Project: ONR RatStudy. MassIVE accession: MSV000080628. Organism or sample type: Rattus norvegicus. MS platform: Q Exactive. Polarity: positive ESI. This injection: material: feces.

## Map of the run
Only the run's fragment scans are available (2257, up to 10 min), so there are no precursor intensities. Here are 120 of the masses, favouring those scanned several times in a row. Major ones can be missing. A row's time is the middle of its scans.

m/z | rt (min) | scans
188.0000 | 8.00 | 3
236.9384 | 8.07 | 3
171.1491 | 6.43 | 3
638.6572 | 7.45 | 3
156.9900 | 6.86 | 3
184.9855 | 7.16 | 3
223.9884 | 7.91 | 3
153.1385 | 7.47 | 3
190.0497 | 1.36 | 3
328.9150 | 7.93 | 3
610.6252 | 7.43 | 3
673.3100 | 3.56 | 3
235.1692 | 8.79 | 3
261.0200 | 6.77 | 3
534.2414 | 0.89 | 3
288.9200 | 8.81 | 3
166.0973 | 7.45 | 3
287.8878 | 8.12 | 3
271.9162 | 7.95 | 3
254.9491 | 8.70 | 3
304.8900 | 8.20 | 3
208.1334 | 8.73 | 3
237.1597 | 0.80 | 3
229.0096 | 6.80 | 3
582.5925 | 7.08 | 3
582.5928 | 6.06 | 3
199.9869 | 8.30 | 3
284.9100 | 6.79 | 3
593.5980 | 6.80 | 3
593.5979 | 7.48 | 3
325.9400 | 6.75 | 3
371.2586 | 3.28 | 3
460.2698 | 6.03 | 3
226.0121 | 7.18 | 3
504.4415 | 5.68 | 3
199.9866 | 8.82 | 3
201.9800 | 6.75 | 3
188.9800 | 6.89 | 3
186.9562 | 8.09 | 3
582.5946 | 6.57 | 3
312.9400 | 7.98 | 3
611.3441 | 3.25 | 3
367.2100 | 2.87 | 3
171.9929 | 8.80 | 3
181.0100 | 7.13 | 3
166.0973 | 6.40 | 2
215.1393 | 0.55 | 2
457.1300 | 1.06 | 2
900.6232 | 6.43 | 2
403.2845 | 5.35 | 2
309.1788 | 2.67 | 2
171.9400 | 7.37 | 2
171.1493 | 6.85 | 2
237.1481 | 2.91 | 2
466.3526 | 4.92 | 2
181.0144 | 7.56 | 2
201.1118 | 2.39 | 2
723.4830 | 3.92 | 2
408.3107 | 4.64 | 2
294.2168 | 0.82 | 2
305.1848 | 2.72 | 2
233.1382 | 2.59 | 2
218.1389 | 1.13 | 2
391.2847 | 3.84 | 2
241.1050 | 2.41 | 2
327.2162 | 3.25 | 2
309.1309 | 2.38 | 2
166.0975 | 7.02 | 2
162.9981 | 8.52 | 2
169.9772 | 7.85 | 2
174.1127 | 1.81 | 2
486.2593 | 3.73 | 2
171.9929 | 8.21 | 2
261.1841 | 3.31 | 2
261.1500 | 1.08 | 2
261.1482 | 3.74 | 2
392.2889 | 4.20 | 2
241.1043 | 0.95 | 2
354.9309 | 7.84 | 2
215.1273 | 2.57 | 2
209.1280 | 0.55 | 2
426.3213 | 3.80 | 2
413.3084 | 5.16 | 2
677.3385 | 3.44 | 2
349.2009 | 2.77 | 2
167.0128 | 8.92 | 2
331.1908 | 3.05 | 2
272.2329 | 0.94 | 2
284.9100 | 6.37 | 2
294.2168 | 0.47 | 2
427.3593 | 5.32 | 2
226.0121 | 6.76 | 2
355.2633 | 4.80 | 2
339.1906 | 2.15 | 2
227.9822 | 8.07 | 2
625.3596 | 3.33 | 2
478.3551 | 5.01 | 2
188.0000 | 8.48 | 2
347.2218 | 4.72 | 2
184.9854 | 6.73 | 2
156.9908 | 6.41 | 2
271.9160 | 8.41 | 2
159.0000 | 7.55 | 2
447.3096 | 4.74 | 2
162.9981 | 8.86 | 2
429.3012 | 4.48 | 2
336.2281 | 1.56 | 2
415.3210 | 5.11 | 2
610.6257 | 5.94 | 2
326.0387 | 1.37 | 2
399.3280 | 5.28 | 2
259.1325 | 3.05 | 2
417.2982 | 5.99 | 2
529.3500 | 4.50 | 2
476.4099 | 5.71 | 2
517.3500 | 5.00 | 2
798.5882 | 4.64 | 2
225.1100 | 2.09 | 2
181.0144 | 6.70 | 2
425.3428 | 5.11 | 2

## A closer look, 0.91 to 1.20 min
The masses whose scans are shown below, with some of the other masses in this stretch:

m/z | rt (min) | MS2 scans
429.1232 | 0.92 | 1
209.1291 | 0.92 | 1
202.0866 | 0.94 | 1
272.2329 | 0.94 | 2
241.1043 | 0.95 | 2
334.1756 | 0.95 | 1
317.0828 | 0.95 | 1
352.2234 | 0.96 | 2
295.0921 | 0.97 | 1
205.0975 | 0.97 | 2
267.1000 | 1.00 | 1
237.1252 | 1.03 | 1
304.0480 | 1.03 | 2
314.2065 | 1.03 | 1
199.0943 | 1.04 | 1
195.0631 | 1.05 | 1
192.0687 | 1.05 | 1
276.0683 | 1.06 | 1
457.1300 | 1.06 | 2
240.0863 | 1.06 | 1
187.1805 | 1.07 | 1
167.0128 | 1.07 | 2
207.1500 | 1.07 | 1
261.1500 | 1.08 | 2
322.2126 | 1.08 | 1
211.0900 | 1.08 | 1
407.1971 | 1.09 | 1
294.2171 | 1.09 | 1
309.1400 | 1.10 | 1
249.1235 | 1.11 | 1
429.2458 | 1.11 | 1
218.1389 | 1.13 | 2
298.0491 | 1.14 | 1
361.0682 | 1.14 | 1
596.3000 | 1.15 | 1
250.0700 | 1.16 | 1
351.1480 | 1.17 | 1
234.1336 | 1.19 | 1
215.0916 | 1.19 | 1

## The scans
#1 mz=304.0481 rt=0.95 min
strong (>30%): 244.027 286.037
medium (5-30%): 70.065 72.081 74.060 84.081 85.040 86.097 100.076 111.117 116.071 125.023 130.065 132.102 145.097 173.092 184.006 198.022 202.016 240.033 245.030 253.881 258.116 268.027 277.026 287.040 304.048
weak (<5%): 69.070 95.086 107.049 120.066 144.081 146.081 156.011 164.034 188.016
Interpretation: Ion C11H14NO7S+, likely [M+H]+ of C11H13NO7S; structure open. Confidence 0.87.
Peak assignments:
304.048 precursor
286.037 C11H12NO6S+ (loss of H2O)
268.027 C11H10NO5S+ (loss of 2 H2O)
244.027 C9H10NO5S+ (loss of C2H4O2)
240.033 C10H10NO4S+ (loss of CH2O2 + H2O)
202.016 C7H8NO4S+ (loss of C4H6O3)
198.022 C8H8NO3S+ (loss of C3H6O4)
184.006 C7H6NO3S+ (loss of C4H8O4)
156.011 C6H6NO2S+ (loss of C5H8O5)
144.081 C10H10N+ (loss of CH4O7S)
130.065 C9H8N+ (loss of C2H6O7S)
125.023 C6H5O3+ (loss of C5H9NO4S)
120.066 C4H10NO3+ (loss of C7H4O4S)
116.071 C5H10NO2+ (loss of C6H4O5S)
100.076 C5H10NO+
84.081 C5H10N+
74.060 C3H8NO+
72.081 C4H10N+
70.065 C4H8N+

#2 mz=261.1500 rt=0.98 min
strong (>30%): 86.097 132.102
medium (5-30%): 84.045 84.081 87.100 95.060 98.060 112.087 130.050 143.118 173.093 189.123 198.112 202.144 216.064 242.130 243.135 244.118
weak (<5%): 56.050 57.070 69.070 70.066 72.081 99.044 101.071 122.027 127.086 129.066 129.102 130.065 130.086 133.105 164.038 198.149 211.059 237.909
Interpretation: No annotation.

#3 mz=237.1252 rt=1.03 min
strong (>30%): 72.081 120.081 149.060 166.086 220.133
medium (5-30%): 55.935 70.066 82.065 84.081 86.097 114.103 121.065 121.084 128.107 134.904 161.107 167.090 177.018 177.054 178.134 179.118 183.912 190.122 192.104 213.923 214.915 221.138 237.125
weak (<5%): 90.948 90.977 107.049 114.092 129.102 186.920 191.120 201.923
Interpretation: Ion C12H17N2O3+, likely [M+H]+ of C12H16N2O3; structure open. Confidence 0.94. Class: Carboxylic acids and derivatives.
Structure candidates for C12H16N2O3 [M+H]+, most likely first:
Ala-phe, CC(N)C(=O)NC(Cc1ccccc1)C(=O)O (0.16)
beta-Ala-Phe, NCCC(=O)NC(Cc1ccccc1)C(=O)O (0.10)
2-[[2-(methylamino)acetyl]amino]-3-phenylpropanoic acid, CNCC(=O)NC(Cc1ccccc1)C(=O)O (in silico) (0.03)
something else (0.71)
Peak assignments:
237.125 precursor
179.118 C10H15N2O+ (loss of C2H2O2)
177.054 C10H9O3+ (loss of C2H8N2)
166.086 C9H12NO2+ (loss of C3H5NO)
161.107 C10H13N2+ (loss of C2H4O3)
149.060 C9H9O2+ (loss of C3H8N2O)
129.102 C6H13N2O+ (loss of C6H4O2)
128.107 C7H14NO+ (loss of C5H3NO2)
121.065 C8H9O+ (loss of C4H8N2O2)
120.081 C8H10N+ (loss of C4H7NO3)
107.049 C7H7O+ (loss of C5H10N2O2)
86.097 C5H12N+ (loss of C7H5NO3)
84.081 C5H10N+ (loss of C7H7NO3)
82.065 C5H8N+ (loss of C7H9NO3)
72.081 C4H10N+ (loss of C8H7NO3)
70.066 C4H8N+ (loss of C8H9NO3)

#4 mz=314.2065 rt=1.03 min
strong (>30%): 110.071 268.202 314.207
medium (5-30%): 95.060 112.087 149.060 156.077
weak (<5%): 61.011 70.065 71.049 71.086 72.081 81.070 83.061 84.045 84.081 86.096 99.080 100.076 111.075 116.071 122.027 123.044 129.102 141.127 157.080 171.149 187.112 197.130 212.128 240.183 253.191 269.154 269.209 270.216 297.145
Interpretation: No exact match. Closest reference: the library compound, CCCCCCCCC(=O)NC(Cc1c[nH]cn1)C(=O)O ([M+H]+ 296.1969), shifted by +18.0106 (+H2O). That gives C15H28N3O4+. Probably water added: a hydrated form, or a less dehydrated ion of the same compound; the site is not known. Treat the relationship as a lead only.
Peak assignments:
314.207 precursor
270.216 C14H28N3O2+ (loss of CO2)
268.202 C14H26N3O2+ (loss of CH2O2)
253.191 C14H25N2O2+ (loss of CH3NO2)
156.077 C6H10N3O2+ (loss of C9H18O2)
141.127 C9H17O+ (loss of C6H11N3O3)
129.102 C6H13N2O+ (loss of C9H15NO3)
116.071 C5H10NO2+ (loss of C10H18N2O2)
112.087 C5H10N3+
110.071 C5H8N3+
99.080 C6H11O+
95.060 C5H7N2+
86.096 C5H12N+
84.081 C5H10N+
84.045 C4H6NO+
83.061 C4H7N2+
81.070 C6H9+
72.081 C4H10N+
71.049 C4H7O+
70.065 C4H8N+

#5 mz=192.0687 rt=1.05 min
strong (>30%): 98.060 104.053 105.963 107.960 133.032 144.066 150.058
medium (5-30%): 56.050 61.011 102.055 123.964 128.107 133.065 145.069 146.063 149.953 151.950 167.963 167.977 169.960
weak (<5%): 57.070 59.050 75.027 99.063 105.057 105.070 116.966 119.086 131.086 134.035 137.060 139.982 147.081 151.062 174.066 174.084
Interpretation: [M+H]+ of C7H13NO3S. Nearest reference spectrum N-acetyl-dl-methionine, CSCCC(NC(C)=O)C(=O)O; the fit is partial, so an isomer is as likely. Could also be CCCC(=O)NC(CS)C(=O)O.
Peak assignments:
150.058 C5H12NO2S+ (loss of C2H2O)
146.063 C6H12NOS+ (loss of CH2O2)
144.066 C6H10NO3+ (loss of CH4S)
133.032 C5H9O2S+ (loss of C2H5NO)
104.053 C4H10NS+ (loss of C3H4O3)
102.055 C4H8NO2+ (loss of C3H6OS)
98.060 C5H8NO+ (loss of C2H6O2S)
61.011 C2H5S+ (loss of C5H9NO3)
56.050 C3H6N+ (loss of C4H8O3S)

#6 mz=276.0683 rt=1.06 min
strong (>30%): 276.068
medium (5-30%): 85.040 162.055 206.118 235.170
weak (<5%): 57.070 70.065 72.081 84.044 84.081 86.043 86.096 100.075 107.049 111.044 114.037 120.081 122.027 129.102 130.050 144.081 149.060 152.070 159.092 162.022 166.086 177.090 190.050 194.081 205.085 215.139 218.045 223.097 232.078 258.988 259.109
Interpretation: By mass alone: 130.050 C5H8NO3+, 120.081 C8H10N+, 84.044 C4H6NO+, 72.081 C4H10N+, 70.065 C4H8N+.

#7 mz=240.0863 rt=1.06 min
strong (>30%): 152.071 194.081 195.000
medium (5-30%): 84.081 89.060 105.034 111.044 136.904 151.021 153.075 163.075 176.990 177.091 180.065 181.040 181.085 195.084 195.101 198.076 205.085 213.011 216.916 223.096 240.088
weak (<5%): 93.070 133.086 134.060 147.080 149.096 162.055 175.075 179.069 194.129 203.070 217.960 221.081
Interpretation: Ion C11H14NO5+, likely [M+H]+ of C11H13NO5; structure open. Confidence 0.72.
Peak assignments:
240.088 precursor
198.076 C9H12NO4+ (loss of C2H2O)
194.081 C10H12NO3+ (loss of CH2O2)
181.085 C10H13O3+ (loss of CHNO2)
180.065 C9H10NO3+ (loss of C2H4O2)
179.069 C10H11O3+ (loss of CH3NO2)
163.075 C10H11O2+ (loss of CH3NO3)
152.071 C8H10NO2+ (loss of C3H4O3)
134.060 C8H8NO+ (loss of C3H6O4)
111.044 C6H7O2+ (loss of C5H7NO3)
105.034 C7H5O+ (loss of C4H9NO4)
89.060 C4H9O2+ (loss of C7H5NO3)
84.081 C5H10N+ (loss of C6H4O5)

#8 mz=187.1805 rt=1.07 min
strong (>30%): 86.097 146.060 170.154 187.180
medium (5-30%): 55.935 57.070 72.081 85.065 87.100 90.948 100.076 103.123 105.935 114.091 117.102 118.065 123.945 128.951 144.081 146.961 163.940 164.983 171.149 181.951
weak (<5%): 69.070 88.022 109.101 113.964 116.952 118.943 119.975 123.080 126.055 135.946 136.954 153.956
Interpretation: Ion C10H23N2O+, likely [M+H]+ of C10H22N2O; structure open. Confidence 0.96. Class: Carboximidic acids and derivatives.
Peak assignments:
187.180 precursor
171.149 C9H19N2O+ (loss of CH4)
170.154 C10H20NO+ (loss of NH3)
117.102 C5H13N2O+ (loss of C5H10)
114.091 C6H12NO+ (loss of C4H11N)
103.123 C5H15N2+ (loss of C5H8O)
100.076 C5H10NO+ (loss of C5H13N)
86.097 C5H12N+ (loss of C5H11NO)
85.065 C5H9O+ (loss of C5H14N2)
72.081 C4H10N+ (loss of C6H13NO)
57.070 C4H9+ (loss of C6H14N2O)

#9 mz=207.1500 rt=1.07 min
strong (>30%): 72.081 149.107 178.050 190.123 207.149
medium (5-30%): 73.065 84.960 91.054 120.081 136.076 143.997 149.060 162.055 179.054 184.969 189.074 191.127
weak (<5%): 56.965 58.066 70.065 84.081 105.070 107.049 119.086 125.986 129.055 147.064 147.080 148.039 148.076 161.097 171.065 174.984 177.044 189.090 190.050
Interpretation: Ion C12H19N2O+, likely [M+H]+ of C12H18N2O; structure open. Confidence 0.91.
Structure candidates for C12H18N2O [M+H]+, most likely first:
N-(4-aminobutyl)-2-phenylacetamide, NCCCCNC(=O)Cc1ccccc1 (in silico) (0.22)
something else (0.78)
Peak assignments:
207.149 precursor
190.123 C12H16NO+ (loss of NH3)
149.107 C9H13N2+ (loss of C3H6O)
147.080 C10H11O+ (loss of C2H8N2)
136.076 C8H10NO+ (loss of C4H9N)
120.081 C8H10N+ (loss of C4H9NO)
91.054 C7H7+ (loss of C5H12N2O)
73.065 C4H9O+ (loss of C8H10N2)
72.081 C4H10N+ (loss of C8H9NO)

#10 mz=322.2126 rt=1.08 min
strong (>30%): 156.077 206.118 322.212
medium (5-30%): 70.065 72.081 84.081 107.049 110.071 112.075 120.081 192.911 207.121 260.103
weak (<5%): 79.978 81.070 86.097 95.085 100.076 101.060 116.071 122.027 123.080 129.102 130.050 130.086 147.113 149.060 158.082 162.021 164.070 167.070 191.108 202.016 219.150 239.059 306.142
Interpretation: By mass alone: 120.081 C8H10N+, 84.081 C5H10N+, 72.081 C4H10N+, 70.065 C4H8N+. Possible markers: 70.065 (proline immonium). Candidate ion formulas, none certain: C17H28N3O3+, score 0.39.

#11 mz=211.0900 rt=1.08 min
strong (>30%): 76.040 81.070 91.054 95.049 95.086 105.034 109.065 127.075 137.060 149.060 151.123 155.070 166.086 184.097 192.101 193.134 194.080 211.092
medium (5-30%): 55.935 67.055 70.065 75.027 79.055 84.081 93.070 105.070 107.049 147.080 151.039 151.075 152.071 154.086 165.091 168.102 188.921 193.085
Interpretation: By mass alone: 151.123 C9H15N2+, 105.070 C8H9+, 95.086 C7H11+, 93.070 C7H9+, 91.054 C7H7+, 84.081 C5H10N+, 81.070 C6H9+, 79.055 C6H7+, 70.065 C4H8N+, 67.055 C5H7+. Possible markers: 91.054 (benzyl or tropylium), 84.081 (lysine or pipecolate immonium), 70.065 (proline immonium).

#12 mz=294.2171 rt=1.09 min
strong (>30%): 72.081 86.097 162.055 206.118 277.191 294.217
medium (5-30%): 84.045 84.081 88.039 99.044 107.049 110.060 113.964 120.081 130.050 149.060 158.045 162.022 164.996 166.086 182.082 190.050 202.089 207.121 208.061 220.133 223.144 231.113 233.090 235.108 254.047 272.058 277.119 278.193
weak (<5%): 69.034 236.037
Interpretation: Ion formula probably C16H28N3O2+. Confidence 0.53.
Peak assignments:
294.217 precursor
277.191 C16H25N2O2+ (loss of NH3)
223.144 C12H19N2O2+ (loss of C4H9N)
220.133 C13H18NO2+ (loss of C3H10N2)
206.118 C12H16NO2+ (loss of C4H12N2)
166.086 C9H12NO2+ (loss of C7H16N2)
149.060 C9H9O2+ (loss of C7H19N3)
120.081 C8H10N+ (loss of C8H18N2O2)
110.060 C6H8NO+ (loss of C10H20N2O)
107.049 C7H7O+ (loss of C9H21N3O)
99.044 C5H7O2+ (loss of C11H21N3)
88.039 C3H6NO2+
86.097 C5H12N+
84.081 C5H10N+
84.045 C4H6NO+
72.081 C4H10N+
69.034 C4H5O+

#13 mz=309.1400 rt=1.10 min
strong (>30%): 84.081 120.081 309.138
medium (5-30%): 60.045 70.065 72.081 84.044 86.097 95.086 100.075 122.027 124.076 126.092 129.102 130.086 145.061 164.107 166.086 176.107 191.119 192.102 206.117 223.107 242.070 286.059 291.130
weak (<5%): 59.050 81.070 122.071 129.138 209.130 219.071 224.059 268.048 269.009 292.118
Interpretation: Mass differences fit H2O to 291.130. By mass alone: 129.138 C7H17N2+, 126.092 C7H12NO+, 120.081 C8H10N+, 95.086 C7H11+, 86.097 C5H12N+, 84.081 C5H10N+, 84.044 C4H6NO+, 81.070 C6H9+, 72.081 C4H10N+, 70.065 C4H8N+, 60.045 C2H6NO+, 59.050 C3H7O+. Possible markers: 120.081 (phenylalanine immonium), 86.097 (leucine or isoleucine immonium), 84.081 (lysine or pipecolate immonium).

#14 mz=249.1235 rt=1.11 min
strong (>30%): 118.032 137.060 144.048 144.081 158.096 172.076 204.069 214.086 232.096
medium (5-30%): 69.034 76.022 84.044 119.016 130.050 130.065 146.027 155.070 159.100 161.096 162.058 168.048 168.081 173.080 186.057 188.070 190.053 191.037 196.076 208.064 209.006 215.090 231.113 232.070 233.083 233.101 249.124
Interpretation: Composition C13H17N2O3+; not identified further. Confidence 0.97.
Peak assignments:
249.124 precursor
232.096 C13H14NO3+ (loss of NH3)
231.113 C13H15N2O2+ (loss of H2O)
214.086 C13H12NO2+ (loss of H2O + NH3)
196.076 C13H10NO+ (loss of 2 H2O + NH3)
188.070 C11H10NO2+ (loss of C2H7NO)
172.076 C11H10NO+ (loss of C2H7NO2)
168.081 C12H10N+
161.096 C11H13O+ (loss of C2H4N2O2)
158.096 C11H12N+ (loss of C2H5NO3)
155.070 C8H11O3+ (loss of C5H6N2)
144.081 C10H10N+ (loss of C3H7NO3)
137.060 C8H9O2+ (loss of C5H8N2O)
130.065 C9H8N+ (loss of C4H9NO3)
130.050 C5H8NO3+ (loss of C8H9N)
84.044 C4H6NO+ (loss of C9H11NO2)
69.034 C4H5O+ (loss of C9H12N2O2)

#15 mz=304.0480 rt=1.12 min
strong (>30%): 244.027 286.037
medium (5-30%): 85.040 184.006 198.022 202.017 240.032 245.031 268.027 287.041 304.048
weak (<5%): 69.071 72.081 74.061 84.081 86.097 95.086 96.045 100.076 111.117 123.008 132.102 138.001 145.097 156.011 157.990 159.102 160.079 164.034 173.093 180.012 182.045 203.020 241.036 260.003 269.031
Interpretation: Ion C11H14NO7S+, likely [M+H]+ of C11H13NO7S; structure open. Confidence 0.88.
Peak assignments:
304.048 precursor
286.037 C11H12NO6S+ (loss of H2O)
268.027 C11H10NO5S+ (loss of 2 H2O)
244.027 C9H10NO5S+ (loss of C2H4O2)
240.032 C10H10NO4S+ (loss of CH2O2 + H2O)
202.017 C7H8NO4S+ (loss of C4H6O3)
198.022 C8H8NO3S+ (loss of C3H6O4)
184.006 C7H6NO3S+ (loss of C4H8O4)
156.011 C6H6NO2S+ (loss of C5H8O5)

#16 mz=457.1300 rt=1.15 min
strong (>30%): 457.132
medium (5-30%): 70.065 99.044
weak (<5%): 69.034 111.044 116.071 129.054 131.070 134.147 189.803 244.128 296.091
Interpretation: By mass alone: 116.071 C5H10NO2+, 70.065 C4H8N+. Possible markers: 70.065 (proline immonium).

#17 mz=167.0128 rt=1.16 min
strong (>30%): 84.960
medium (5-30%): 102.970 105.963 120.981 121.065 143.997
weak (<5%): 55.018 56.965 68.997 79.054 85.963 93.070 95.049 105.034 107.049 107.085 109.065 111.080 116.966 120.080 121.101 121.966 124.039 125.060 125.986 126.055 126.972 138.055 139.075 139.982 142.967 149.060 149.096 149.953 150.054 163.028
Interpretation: Likely inorganic or metal-containing ion. Confidence 0.80.

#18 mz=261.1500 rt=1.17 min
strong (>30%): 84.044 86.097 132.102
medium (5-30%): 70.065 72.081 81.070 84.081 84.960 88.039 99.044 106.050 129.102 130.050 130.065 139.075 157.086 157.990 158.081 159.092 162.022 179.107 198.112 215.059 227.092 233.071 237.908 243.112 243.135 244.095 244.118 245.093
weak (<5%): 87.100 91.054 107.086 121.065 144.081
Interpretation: By mass alone: 81.070 C6H9+, 72.081 C4H10N+.

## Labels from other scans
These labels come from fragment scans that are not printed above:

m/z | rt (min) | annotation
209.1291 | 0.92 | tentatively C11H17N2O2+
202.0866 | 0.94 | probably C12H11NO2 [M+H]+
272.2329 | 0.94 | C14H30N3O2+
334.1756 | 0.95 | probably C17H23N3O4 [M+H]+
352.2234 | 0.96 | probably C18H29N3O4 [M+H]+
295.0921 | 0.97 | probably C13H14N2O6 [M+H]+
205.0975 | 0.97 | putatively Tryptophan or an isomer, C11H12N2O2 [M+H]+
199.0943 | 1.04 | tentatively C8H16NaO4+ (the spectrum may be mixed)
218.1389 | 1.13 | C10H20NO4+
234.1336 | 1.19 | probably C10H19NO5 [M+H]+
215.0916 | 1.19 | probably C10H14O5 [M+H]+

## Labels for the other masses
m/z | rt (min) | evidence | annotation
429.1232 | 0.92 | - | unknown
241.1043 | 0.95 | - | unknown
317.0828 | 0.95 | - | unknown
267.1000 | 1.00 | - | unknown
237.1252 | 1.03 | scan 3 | probably C12H16N2O3 [M+H]+
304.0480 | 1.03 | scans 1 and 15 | probably C11H13NO7S [M+H]+
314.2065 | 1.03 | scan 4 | C15H28N3O4+
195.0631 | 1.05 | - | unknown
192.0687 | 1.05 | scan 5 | tentatively N-acetyl-dl-methionine or an isomer, C7H13NO3S [M+H]+
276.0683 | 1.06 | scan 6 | unknown
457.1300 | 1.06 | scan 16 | unknown
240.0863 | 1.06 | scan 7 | probably C11H13NO5 [M+H]+
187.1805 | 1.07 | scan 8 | probably C10H22N2O [M+H]+
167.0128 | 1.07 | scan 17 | probably an inorganic or metal-containing ion
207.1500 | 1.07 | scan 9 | probably C12H18N2O [M+H]+
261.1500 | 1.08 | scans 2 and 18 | unknown
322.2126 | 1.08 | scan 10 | unknown
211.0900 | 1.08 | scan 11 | unknown
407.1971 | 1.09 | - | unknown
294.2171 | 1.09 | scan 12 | tentatively C16H28N3O2+
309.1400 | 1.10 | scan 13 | unknown
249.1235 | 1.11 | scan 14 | C13H17N2O3+
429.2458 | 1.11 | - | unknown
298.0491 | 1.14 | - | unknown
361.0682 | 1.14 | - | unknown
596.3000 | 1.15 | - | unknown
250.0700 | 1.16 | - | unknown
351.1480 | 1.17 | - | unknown